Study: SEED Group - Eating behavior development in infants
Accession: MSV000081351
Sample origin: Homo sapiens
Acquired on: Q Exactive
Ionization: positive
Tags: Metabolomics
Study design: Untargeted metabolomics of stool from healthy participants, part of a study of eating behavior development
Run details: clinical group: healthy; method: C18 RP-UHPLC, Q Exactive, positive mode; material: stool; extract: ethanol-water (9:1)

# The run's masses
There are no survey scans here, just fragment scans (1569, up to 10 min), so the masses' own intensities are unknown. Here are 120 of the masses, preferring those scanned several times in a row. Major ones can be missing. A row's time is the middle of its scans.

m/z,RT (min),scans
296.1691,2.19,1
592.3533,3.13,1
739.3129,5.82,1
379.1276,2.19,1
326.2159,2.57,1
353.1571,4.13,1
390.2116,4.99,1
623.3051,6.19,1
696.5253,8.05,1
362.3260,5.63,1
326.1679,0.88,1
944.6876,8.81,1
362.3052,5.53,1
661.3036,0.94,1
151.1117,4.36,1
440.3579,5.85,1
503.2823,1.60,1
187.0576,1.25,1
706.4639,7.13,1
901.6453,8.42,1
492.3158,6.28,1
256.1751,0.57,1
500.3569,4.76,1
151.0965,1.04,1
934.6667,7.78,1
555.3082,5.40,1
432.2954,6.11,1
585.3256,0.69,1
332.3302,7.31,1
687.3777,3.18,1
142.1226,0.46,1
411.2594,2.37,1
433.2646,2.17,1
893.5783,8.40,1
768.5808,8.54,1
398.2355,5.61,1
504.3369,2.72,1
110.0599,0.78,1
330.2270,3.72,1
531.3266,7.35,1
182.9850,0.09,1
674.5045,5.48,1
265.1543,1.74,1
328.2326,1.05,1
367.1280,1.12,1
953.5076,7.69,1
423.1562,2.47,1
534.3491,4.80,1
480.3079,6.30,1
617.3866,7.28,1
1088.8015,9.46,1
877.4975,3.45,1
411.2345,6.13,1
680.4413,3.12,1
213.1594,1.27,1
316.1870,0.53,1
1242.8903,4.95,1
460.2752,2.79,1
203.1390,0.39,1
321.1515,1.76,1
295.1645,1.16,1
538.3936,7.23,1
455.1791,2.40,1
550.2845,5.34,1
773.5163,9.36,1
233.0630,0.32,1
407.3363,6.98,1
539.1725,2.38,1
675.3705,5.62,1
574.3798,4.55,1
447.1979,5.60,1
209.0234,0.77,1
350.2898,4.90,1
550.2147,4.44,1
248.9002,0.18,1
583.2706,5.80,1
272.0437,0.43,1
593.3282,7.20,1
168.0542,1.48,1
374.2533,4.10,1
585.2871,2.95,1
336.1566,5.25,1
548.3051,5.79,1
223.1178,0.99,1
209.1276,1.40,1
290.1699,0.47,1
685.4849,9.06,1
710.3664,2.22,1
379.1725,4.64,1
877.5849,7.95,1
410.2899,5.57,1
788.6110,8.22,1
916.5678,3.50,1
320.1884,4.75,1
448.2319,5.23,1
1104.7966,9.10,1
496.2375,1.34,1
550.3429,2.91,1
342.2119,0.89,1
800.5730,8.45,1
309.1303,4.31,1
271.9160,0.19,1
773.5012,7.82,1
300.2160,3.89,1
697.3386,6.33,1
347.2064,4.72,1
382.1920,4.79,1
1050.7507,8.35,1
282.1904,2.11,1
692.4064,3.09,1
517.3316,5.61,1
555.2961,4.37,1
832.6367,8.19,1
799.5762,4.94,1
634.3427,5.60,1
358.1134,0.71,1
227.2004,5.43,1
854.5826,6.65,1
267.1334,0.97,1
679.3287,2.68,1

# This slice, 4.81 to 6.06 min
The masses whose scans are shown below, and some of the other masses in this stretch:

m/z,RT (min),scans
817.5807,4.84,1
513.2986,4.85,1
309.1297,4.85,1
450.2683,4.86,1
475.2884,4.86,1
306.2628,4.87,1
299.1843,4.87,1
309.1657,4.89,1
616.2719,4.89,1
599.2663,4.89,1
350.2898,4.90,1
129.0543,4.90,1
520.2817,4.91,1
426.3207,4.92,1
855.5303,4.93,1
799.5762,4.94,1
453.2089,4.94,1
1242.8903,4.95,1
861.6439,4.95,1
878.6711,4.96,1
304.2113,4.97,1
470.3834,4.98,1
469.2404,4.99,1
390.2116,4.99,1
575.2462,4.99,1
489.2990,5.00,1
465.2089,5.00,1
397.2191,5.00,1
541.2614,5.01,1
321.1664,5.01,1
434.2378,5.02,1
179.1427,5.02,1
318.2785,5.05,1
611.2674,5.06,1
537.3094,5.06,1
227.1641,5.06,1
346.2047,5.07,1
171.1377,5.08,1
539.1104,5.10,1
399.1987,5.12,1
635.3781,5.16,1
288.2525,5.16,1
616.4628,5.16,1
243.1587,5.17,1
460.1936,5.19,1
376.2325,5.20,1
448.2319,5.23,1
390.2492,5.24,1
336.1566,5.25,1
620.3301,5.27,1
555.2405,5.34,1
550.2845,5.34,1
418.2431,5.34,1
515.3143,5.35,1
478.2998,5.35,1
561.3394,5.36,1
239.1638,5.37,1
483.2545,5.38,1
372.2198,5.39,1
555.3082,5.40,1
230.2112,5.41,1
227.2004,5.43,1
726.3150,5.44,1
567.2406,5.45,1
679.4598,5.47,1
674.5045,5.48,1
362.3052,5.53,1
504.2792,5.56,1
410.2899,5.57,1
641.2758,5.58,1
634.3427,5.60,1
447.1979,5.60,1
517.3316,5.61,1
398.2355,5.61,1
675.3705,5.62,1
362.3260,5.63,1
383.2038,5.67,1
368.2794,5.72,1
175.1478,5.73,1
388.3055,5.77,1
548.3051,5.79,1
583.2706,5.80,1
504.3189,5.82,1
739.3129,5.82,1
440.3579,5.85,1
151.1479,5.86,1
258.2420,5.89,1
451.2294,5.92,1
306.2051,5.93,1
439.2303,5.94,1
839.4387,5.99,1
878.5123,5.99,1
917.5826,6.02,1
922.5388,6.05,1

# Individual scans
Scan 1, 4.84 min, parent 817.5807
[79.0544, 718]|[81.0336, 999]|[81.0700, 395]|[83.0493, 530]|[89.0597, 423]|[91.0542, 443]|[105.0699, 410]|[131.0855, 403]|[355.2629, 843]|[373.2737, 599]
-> Best ion formula, uncertain: C48H81O10+.
Assigned peaks:
- 79.0544 C6H7+
- 81.0336 C5H5O+
- 81.0700 C6H9+
- 83.0493 C5H7O+
- 91.0542 C7H7+
- 105.0699 C8H9+
- 131.0855 C10H11+
- 355.2629 C24H35O2+
- 373.2737 C24H37O3+

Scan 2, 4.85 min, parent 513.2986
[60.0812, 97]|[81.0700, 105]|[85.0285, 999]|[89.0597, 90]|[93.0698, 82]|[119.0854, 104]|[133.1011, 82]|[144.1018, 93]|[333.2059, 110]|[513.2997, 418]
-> Fragments with one fitting formula: 144.1018 C7H14NO2+, 119.0854 C9H11+, 93.0698 C7H9+, 89.0597 C4H9O2+, 85.0285 C4H5O2+, 81.0700 C6H9+, 60.0812 C3H10N+. Commonly read as 85.0285 (the acylcarnitine marker), though other structures fit. Ranked ion formulas (unconfirmed): C26H45N2O6S+, score 0.49. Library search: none.

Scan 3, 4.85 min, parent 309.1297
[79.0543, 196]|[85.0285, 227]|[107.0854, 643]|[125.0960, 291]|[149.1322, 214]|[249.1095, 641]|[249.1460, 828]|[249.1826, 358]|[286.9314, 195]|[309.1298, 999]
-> Best ion formula, uncertain: C11H21N2O8+. The call may need more than this one scan.
Assigned peaks:
- 79.0543 C6H7+
- 85.0285 C4H5O2+
- 107.0854 C8H11+
- 125.0960 C8H13O+
- 309.1298 C11H21N2O8+ precursor
Chance of each structure for C11H20N2O8 [M+H]+:
- 21% NC(=O)CCC(NCC(=O)C(O)C(O)C(O)CO)C(=O)O
- 79% other

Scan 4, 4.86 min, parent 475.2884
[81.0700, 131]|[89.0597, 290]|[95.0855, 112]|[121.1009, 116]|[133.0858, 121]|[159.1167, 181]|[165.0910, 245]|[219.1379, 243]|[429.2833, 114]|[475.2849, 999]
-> Best ion formula, uncertain: C28H43O4S+. This scan alone may not settle the call.
Assigned peaks:
- 81.0700 C6H9+
- 95.0855 C7H11+
- 121.1009 C9H13+
- 159.1167 C12H15+
- 165.0910 C10H13O2+
- 219.1379 C14H19O2+
- 429.2833 C27H41O2S+
- 475.2849 C28H43O4S+ precursor

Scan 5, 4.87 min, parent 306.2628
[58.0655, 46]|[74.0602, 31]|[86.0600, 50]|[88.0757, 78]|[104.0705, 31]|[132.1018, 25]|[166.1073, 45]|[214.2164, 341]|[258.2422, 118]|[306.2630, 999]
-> Best ion formula, uncertain: C16H36NO4+. This scan alone may not settle the call.
Assigned peaks:
- 58.0655 C3H8N+
- 74.0602 C3H8NO+
- 86.0600 C4H8NO+
- 88.0757 C4H10NO+
- 104.0705 C4H10NO2+
- 132.1018 C6H14NO2+
- 166.1073 C6H16NO4+
- 214.2164 C13H28NO+
- 258.2422 C15H32NO2+
- 306.2630 C16H36NO4+ precursor
Chance of each structure for C16H35NO4 [M+H]+:
- 6% 3-[decyl(2,3-dihydroxypropyl)amino]propane-1,2-diol, CCCCCCCCCCN(CC(O)CO)CC(O)CO
- 4% CCCCCCCCCC[N+]([O-])(CCO)CCOCCO (in silico)
- 90% other

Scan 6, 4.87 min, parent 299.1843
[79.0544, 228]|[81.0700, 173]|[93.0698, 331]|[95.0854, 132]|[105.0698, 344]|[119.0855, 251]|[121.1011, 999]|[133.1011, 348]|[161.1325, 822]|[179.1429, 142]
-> C16H27O5+; most likely C16H26O5 as [M+H]+. No structure assigned.
Assigned peaks:
- 79.0544 C6H7+
- 81.0700 C6H9+
- 93.0698 C7H9+
- 95.0854 C7H11+
- 105.0698 C8H9+
- 119.0855 C9H11+
- 121.1011 C9H13+
- 161.1325 C12H17+
- 179.1429 C12H19O+

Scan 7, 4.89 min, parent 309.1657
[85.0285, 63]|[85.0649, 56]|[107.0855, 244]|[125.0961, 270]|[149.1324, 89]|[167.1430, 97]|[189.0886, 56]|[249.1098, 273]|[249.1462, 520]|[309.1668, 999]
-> Fragments with one fitting formula: 167.1430 C11H19O+, 149.1324 C11H17+, 125.0961 C8H13O+, 107.0855 C8H11+, 85.0649 C5H9O+, 85.0285 C4H5O2+. No confident formula. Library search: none.

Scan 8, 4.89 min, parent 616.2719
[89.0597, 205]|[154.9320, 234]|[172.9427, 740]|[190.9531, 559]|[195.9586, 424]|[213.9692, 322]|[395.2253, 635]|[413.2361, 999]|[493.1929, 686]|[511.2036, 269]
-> Fragments with one fitting formula: 89.0597 C4H9O2+. Commonly read as 89.0597 (polyethylene glycol unit), though other structures fit. No confident formula. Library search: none.

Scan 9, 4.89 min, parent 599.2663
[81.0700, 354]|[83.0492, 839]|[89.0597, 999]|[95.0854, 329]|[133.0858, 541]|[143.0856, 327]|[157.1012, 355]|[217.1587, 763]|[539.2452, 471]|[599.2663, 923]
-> Best ion formula, uncertain: C27H44NaO13+. Another ion of the same compound would help confirm this.
Assigned peaks:
- 81.0700 C6H9+
- 83.0492 C5H7O+
- 89.0597 C4H9O2+
- 95.0854 C7H11+
- 143.0856 C11H11+
- 157.1012 C12H13+
- 217.1587 C15H21O+
- 539.2452 C25H40NaO11+
- 599.2663 C27H44NaO13+ precursor

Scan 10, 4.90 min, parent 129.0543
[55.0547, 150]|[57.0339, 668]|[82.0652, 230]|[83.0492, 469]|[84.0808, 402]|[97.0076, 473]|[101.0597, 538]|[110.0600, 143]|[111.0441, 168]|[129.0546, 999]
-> Losses from the precursor: H2O to 111.0441, CO to 101.0597, CH2O2 to 83.0492, C2H2O3 to 55.0547. Fragments with one fitting formula: 111.0441 C6H7O2+, 101.0597 C5H9O2+, 83.0492 C5H7O+, 57.0339 C3H5O+, 55.0547 C4H7+. No confident formula. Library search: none.

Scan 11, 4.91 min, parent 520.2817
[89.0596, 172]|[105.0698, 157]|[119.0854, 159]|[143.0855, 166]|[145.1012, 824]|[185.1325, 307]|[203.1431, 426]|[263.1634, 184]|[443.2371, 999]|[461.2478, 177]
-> Fragments with one fitting formula: 145.1012 C11H13+, 143.0855 C11H11+, 119.0854 C9H11+, 105.0698 C8H9+, 89.0596 C4H9O2+. Commonly read as 89.0596 (polyethylene glycol unit), though other structures fit. No confident formula. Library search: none.

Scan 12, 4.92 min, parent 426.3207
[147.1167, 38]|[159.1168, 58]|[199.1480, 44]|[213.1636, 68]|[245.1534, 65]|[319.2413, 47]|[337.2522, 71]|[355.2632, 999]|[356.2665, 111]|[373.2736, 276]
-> Putatively cholic acid (C24H40O5, [M+NH4]+): CC(CCC(=O)O)C1CCC2C3C(O)CC4CC(O)CCC4(C)C3CC(O)C12C.
Assigned peaks:
- 147.1167 C11H15+
- 159.1168 C12H15+
- 199.1480 C15H19+
- 213.1636 C16H21+
- 337.2522 C24H33O+
- 355.2632 C24H35O2+
- 373.2736 C24H37O3+

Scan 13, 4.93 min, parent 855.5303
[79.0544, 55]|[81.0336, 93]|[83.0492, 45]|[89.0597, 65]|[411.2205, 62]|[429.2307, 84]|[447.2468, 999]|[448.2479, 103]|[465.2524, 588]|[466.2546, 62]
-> Fragments with one fitting formula: 89.0597 C4H9O2+, 81.0336 C5H5O+, 79.0544 C6H7+. No confident formula. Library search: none.

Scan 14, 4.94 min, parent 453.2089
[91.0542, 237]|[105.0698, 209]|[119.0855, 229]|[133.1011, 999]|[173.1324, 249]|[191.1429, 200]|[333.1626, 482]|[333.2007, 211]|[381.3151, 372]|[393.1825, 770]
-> Fragments with one fitting formula: 173.1324 C13H17+, 119.0855 C9H11+, 105.0698 C8H9+, 91.0542 C7H7+. Commonly read as 91.0542 (benzyl or tropylium), though other structures fit. No confident formula. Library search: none.

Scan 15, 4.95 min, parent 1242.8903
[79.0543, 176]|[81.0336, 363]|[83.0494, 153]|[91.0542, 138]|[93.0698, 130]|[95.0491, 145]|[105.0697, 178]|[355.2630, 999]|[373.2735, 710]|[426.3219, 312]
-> Fragments with one fitting formula: 105.0697 C8H9+, 95.0491 C6H7O+, 93.0698 C7H9+, 91.0542 C7H7+, 83.0494 C5H7O+, 81.0336 C5H5O+, 79.0543 C6H7+. No confident formula. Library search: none.

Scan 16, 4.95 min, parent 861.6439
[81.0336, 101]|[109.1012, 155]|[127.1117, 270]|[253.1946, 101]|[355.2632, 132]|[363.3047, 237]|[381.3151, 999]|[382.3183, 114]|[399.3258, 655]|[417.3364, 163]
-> Fragments with one fitting formula: 127.1117 C8H15O+, 109.1012 C8H13+, 81.0336 C5H5O+. No confident formula. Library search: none.

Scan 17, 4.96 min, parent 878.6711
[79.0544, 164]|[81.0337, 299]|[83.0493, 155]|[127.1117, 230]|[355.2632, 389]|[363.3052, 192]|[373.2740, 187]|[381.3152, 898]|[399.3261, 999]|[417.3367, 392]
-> Fragments with one fitting formula: 127.1117 C8H15O+, 83.0493 C5H7O+, 81.0337 C5H5O+, 79.0544 C6H7+. No confident formula. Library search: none.

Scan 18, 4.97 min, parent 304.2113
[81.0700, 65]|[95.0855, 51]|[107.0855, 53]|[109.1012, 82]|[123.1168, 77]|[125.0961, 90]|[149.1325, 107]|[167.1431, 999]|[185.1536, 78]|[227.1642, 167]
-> C15H30NO5+; most likely C15H26O5 as [M+NH4]+. No structure assigned.
Assigned peaks:
- 81.0700 C6H9+
- 95.0855 C7H11+
- 107.0855 C8H11+
- 109.1012 C8H13+
- 123.1168 C9H15+
- 125.0961 C8H13O+
- 149.1325 C11H17+
- 167.1431 C11H19O+
- 185.1536 C11H21O2+
- 227.1642 C13H23O3+

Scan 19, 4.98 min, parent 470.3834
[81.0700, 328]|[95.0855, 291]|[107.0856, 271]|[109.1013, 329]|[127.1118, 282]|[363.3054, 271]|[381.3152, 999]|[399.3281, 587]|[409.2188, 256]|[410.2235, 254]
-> Best ion formula, uncertain: C27H52NO5+.
Assigned peaks:
- 81.0700 C6H9+
- 95.0855 C7H11+
- 107.0856 C8H11+
- 109.1013 C8H13+
- 127.1118 C8H15O+
- 381.3152 C27H41O+

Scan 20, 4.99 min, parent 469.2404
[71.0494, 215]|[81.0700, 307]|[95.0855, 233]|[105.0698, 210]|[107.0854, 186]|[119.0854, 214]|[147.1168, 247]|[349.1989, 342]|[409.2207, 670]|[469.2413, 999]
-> Best ion formula, uncertain: C22H38NaO9+. Another ion of the same compound would help confirm this.
Assigned peaks:
- 71.0494 C4H7O+
- 81.0700 C6H9+
- 95.0855 C7H11+
- 105.0698 C8H9+
- 107.0854 C8H11+
- 119.0854 C9H11+
- 147.1168 C11H15+
- 349.1989 C18H30NaO5+
- 409.2207 C20H34NaO7+
- 469.2413 C22H38NaO9+ precursor

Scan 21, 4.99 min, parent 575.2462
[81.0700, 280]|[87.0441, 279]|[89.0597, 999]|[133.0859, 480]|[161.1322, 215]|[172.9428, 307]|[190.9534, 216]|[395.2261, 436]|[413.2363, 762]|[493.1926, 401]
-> Fragments with one fitting formula: 161.1322 C12H17+, 89.0597 C4H9O2+, 87.0441 C4H7O2+, 81.0700 C6H9+. Commonly read as 89.0597 (polyethylene glycol unit), though other structures fit. No confident formula. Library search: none.

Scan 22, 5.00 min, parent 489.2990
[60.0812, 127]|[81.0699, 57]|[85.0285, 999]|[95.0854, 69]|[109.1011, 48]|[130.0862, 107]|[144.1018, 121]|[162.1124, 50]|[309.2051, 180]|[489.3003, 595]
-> Fragments with one fitting formula: 162.1124 C7H16NO3+, 144.1018 C7H14NO2+, 130.0862 C6H12NO2+, 95.0854 C7H11+, 85.0285 C4H5O2+, 81.0699 C6H9+, 60.0812 C3H10N+. Commonly read as 85.0285 (the acylcarnitine marker), though other structures fit. Ranked ion formulas (unconfirmed): C24H45N2O6S+, score 0.39. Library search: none.

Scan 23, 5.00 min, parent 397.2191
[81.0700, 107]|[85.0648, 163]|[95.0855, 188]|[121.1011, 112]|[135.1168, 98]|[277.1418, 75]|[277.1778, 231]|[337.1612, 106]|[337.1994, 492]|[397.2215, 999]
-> Fragments with one fitting formula: 135.1168 C10H15+, 121.1011 C9H13+, 95.0855 C7H11+, 85.0648 C5H9O+, 81.0700 C6H9+. No confident formula. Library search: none.

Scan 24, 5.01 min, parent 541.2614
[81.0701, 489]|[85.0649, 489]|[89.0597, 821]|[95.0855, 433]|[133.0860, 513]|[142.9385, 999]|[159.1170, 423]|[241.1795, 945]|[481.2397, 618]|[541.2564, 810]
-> Losses from the precursor: C2H4O2 to 481.2397. Fragments with one fitting formula: 159.1170 C12H15+, 95.0855 C7H11+, 89.0597 C4H9O2+, 85.0649 C5H9O+, 81.0701 C6H9+. Commonly read as 89.0597 (polyethylene glycol unit), though other structures fit. No confident formula. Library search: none.

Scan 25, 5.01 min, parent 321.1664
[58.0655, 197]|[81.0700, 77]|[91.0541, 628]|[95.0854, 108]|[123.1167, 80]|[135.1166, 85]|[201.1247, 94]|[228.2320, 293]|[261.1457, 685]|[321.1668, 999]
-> C16H26NaO5+; most likely C16H26O5 as [M+Na]+. No structure assigned.
Assigned peaks:
- 81.0700 C6H9+
- 91.0541 C7H7+
- 95.0854 C7H11+
- 123.1167 C9H15+
- 135.1166 C10H15+
- 201.1247 C12H18NaO+
- 261.1457 C14H22NaO3+
- 321.1668 C16H26NaO5+ precursor

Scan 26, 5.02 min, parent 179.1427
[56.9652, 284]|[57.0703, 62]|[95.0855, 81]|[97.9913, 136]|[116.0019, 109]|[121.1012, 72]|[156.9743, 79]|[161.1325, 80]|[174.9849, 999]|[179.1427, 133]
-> The ion is C12H19O+. Some main peaks are unassigned, so the spectrum may be mixed.

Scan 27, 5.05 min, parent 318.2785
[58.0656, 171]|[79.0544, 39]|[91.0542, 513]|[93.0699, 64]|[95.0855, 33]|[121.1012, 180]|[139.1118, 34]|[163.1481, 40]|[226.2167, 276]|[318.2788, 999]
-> C21H36NO+; most likely C21H36NO as [M]+. No structure assigned. Class: Benzene and substituted derivatives.
Assigned peaks:
- 58.0656 C3H8N+
- 79.0544 C6H7+
- 91.0542 C7H7+
- 93.0699 C7H9+
- 95.0855 C7H11+
- 121.1012 C9H13+
- 139.1118 C9H15O+
- 163.1481 C12H19+
- 226.2167 C14H28NO+
- 318.2788 C21H36NO+ precursor
Chance of each structure for C21H36NO [M]+:
- 23% CC(=O)CCCCCCCCCC[N+](C)(C)Cc1ccccc1 (in silico)
- 77% other

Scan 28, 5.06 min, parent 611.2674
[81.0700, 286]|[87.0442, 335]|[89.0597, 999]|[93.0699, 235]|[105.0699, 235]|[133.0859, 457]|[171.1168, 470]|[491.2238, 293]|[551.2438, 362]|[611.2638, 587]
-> Best ion formula, uncertain: C28H44NaO13+.
Assigned peaks:
- 81.0700 C6H9+
- 87.0442 C4H7O2+
- 89.0597 C4H9O2+
- 93.0699 C7H9+
- 105.0699 C8H9+
- 171.1168 C13H15+
- 491.2238 C24H36NaO9+
- 611.2638 C28H44NaO13+ precursor

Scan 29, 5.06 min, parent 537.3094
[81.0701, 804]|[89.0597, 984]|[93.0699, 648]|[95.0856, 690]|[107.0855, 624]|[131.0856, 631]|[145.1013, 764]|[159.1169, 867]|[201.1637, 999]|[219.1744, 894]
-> Fragments with one fitting formula: 159.1169 C12H15+, 145.1013 C11H13+, 131.0856 C10H11+, 107.0855 C8H11+, 95.0856 C7H11+, 93.0699 C7H9+, 89.0597 C4H9O2+, 81.0701 C6H9+. Commonly read as 89.0597 (polyethylene glycol unit), though other structures fit. Ranked ion formulas (unconfirmed): C26H49O9S+, score 0.15. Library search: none.

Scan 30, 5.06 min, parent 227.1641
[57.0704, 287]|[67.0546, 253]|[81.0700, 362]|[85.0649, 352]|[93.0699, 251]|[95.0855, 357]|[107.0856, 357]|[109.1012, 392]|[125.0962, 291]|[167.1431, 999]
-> Losses from the precursor: C2H4O2 to 167.1431. Fragments with one fitting formula: 167.1431 C11H19O+, 125.0962 C8H13O+, 109.1012 C8H13+, 107.0856 C8H11+, 95.0855 C7H11+, 93.0699 C7H9+, 85.0649 C5H9O+, 81.0700 C6H9+, 67.0546 C5H7+, 57.0704 C4H9+. No confident formula. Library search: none.

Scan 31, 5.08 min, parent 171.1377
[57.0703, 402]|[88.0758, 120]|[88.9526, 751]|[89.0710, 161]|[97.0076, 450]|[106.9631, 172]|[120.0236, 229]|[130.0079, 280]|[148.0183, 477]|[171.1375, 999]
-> The ion is C10H19O2+. Some main peaks are unassigned, so the spectrum may be mixed.

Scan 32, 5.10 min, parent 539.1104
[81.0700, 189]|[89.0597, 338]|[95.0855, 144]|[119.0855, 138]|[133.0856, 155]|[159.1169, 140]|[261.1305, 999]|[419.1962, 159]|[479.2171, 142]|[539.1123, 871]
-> Best ion formula, uncertain: C26H24Cl2F3N2O3+.
Assigned peaks:
- 81.0700 C6H9+
- 95.0855 C7H11+
- 119.0855 C9H11+
- 261.1305 C13H19F2O3+
- 539.1123 C26H24Cl2F3N2O3+ precursor

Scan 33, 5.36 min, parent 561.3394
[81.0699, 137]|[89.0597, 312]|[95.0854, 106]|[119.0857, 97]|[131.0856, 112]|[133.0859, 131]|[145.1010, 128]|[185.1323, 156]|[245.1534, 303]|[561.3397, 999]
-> Fragments with one fitting formula: 145.1010 C11H13+, 131.0856 C10H11+, 119.0857 C9H11+, 95.0854 C7H11+, 89.0597 C4H9O2+, 81.0699 C6H9+. Commonly read as 89.0597 (polyethylene glycol unit), though other structures fit. No confident formula. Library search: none.

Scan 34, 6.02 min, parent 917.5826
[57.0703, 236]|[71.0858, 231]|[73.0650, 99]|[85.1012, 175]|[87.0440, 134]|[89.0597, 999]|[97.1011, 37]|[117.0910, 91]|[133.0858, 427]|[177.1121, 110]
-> Best ion formula, uncertain: C40H89N2O18S+. Another ion of the same compound would help confirm this.
Assigned peaks:
- 57.0703 C4H9+
- 71.0858 C5H11+
- 73.0650 C4H9O+
- 85.1012 C6H13+
- 87.0440 C4H7O2+
- 89.0597 C4H9O2+
- 117.0910 C6H13O2+
- 177.1121 C8H17O4+

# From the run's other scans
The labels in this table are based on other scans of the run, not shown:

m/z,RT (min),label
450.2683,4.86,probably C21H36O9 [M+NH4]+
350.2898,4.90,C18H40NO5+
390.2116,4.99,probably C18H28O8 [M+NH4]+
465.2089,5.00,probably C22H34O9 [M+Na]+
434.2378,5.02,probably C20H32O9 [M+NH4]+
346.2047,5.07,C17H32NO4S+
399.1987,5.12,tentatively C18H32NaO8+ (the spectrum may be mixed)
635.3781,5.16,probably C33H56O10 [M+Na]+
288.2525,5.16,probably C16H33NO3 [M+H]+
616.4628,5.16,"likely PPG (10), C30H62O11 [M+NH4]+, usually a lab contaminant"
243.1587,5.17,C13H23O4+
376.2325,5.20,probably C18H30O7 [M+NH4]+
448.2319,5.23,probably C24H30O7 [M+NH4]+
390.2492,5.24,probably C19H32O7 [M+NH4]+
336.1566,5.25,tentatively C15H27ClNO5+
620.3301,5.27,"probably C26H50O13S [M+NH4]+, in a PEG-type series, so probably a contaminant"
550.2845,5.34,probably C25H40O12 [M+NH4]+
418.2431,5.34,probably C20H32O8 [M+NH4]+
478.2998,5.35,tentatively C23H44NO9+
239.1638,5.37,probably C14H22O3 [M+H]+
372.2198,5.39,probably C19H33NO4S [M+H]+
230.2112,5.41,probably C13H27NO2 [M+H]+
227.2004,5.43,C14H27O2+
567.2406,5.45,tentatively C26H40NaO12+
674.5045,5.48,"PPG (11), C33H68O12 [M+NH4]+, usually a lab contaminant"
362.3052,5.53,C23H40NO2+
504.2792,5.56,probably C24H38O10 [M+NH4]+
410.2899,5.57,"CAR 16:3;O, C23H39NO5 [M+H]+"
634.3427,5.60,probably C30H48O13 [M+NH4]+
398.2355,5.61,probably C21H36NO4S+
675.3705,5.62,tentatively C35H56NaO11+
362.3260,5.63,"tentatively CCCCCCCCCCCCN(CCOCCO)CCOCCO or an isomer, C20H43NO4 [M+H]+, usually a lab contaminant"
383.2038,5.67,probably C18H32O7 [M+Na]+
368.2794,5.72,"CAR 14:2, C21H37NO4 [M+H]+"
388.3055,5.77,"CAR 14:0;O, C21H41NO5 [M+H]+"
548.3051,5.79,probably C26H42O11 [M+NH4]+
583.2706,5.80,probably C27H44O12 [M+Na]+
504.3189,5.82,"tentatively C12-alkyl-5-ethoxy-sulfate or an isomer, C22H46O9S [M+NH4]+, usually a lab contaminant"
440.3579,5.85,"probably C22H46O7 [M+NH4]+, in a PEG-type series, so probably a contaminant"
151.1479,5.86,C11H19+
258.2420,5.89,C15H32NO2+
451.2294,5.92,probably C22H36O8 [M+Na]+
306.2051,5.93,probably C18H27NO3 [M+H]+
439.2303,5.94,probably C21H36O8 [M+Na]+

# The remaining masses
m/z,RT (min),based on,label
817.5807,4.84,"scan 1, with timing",probably [2M+H]+ of the molecule that gives 426.3207 (putatively cholic acid)
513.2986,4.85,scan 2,unassigned
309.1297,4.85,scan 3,tentatively C11H21N2O8+
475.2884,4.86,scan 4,tentatively C28H43O4S+
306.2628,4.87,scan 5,tentatively C16H36NO4+
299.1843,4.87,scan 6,probably C16H26O5 [M+H]+
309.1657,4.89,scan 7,unassigned
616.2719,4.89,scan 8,unassigned
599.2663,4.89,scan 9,tentatively C27H44NaO13+
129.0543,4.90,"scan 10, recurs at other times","unassigned (perhaps background, or a peak's tail)"
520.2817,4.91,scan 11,unassigned
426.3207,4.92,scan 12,"putatively cholic acid, C24H40O5 [M+NH4]+"
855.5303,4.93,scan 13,unassigned
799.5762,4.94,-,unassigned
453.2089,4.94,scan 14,unassigned
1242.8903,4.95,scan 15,unassigned
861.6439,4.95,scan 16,unassigned
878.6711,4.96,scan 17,unassigned
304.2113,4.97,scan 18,probably C15H26O5 [M+NH4]+
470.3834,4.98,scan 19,tentatively C27H52NO5+
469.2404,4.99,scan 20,tentatively C22H38NaO9+
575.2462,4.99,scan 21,unassigned
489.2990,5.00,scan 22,unassigned
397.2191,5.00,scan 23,unassigned
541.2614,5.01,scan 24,unassigned
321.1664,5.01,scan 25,probably C16H26O5 [M+Na]+
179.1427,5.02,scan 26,probably C12H19O+ (the spectrum may be mixed)
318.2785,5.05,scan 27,probably C21H36NO [M]+
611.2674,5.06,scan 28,tentatively C28H44NaO13+
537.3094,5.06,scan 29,unassigned
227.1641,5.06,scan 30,unassigned
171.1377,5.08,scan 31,probably C10H19O2+ (the spectrum may be mixed)
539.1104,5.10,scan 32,tentatively C26H24Cl2F3N2O3+
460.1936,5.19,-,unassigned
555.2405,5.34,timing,probably [M+Na]+ of the molecule that gives 550.2845 (C25H40O12)
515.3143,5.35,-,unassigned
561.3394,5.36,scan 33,unassigned
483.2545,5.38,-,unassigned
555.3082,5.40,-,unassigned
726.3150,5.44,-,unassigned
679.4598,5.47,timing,"probably [M+Na]+ of the molecule that gives 674.5045 (PPG (11)), usually a lab contaminant"
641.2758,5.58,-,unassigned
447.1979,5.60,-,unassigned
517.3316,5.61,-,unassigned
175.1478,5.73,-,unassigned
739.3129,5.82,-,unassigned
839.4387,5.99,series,"probably a PEG-type polymer or detergent, in a series with steps of C2H4O"
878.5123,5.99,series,"probably a PEG-type polymer or detergent, in a series with steps of C2H4O"
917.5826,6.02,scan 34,tentatively C40H89N2O18S+
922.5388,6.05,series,"probably a PEG-type polymer or detergent, in a series with steps of C2H4O"

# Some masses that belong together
- At 4.92 min, 2 masses probably come from one molecule, putatively cholic acid (C24H40O5): 426.3207 [M+NH4]+ and 817.5807 [2M+H]+.
- At 5.34 min, 2 masses probably come from one molecule, C25H40O12: 550.2845 [M+NH4]+ and 555.2405 [M+Na]+.
- At 5.48 min, 2 masses probably come from one molecule, PPG (11) (C33H68O12), usually a lab contaminant: 674.5045 [M+NH4]+ and 679.4598 [M+Na]+.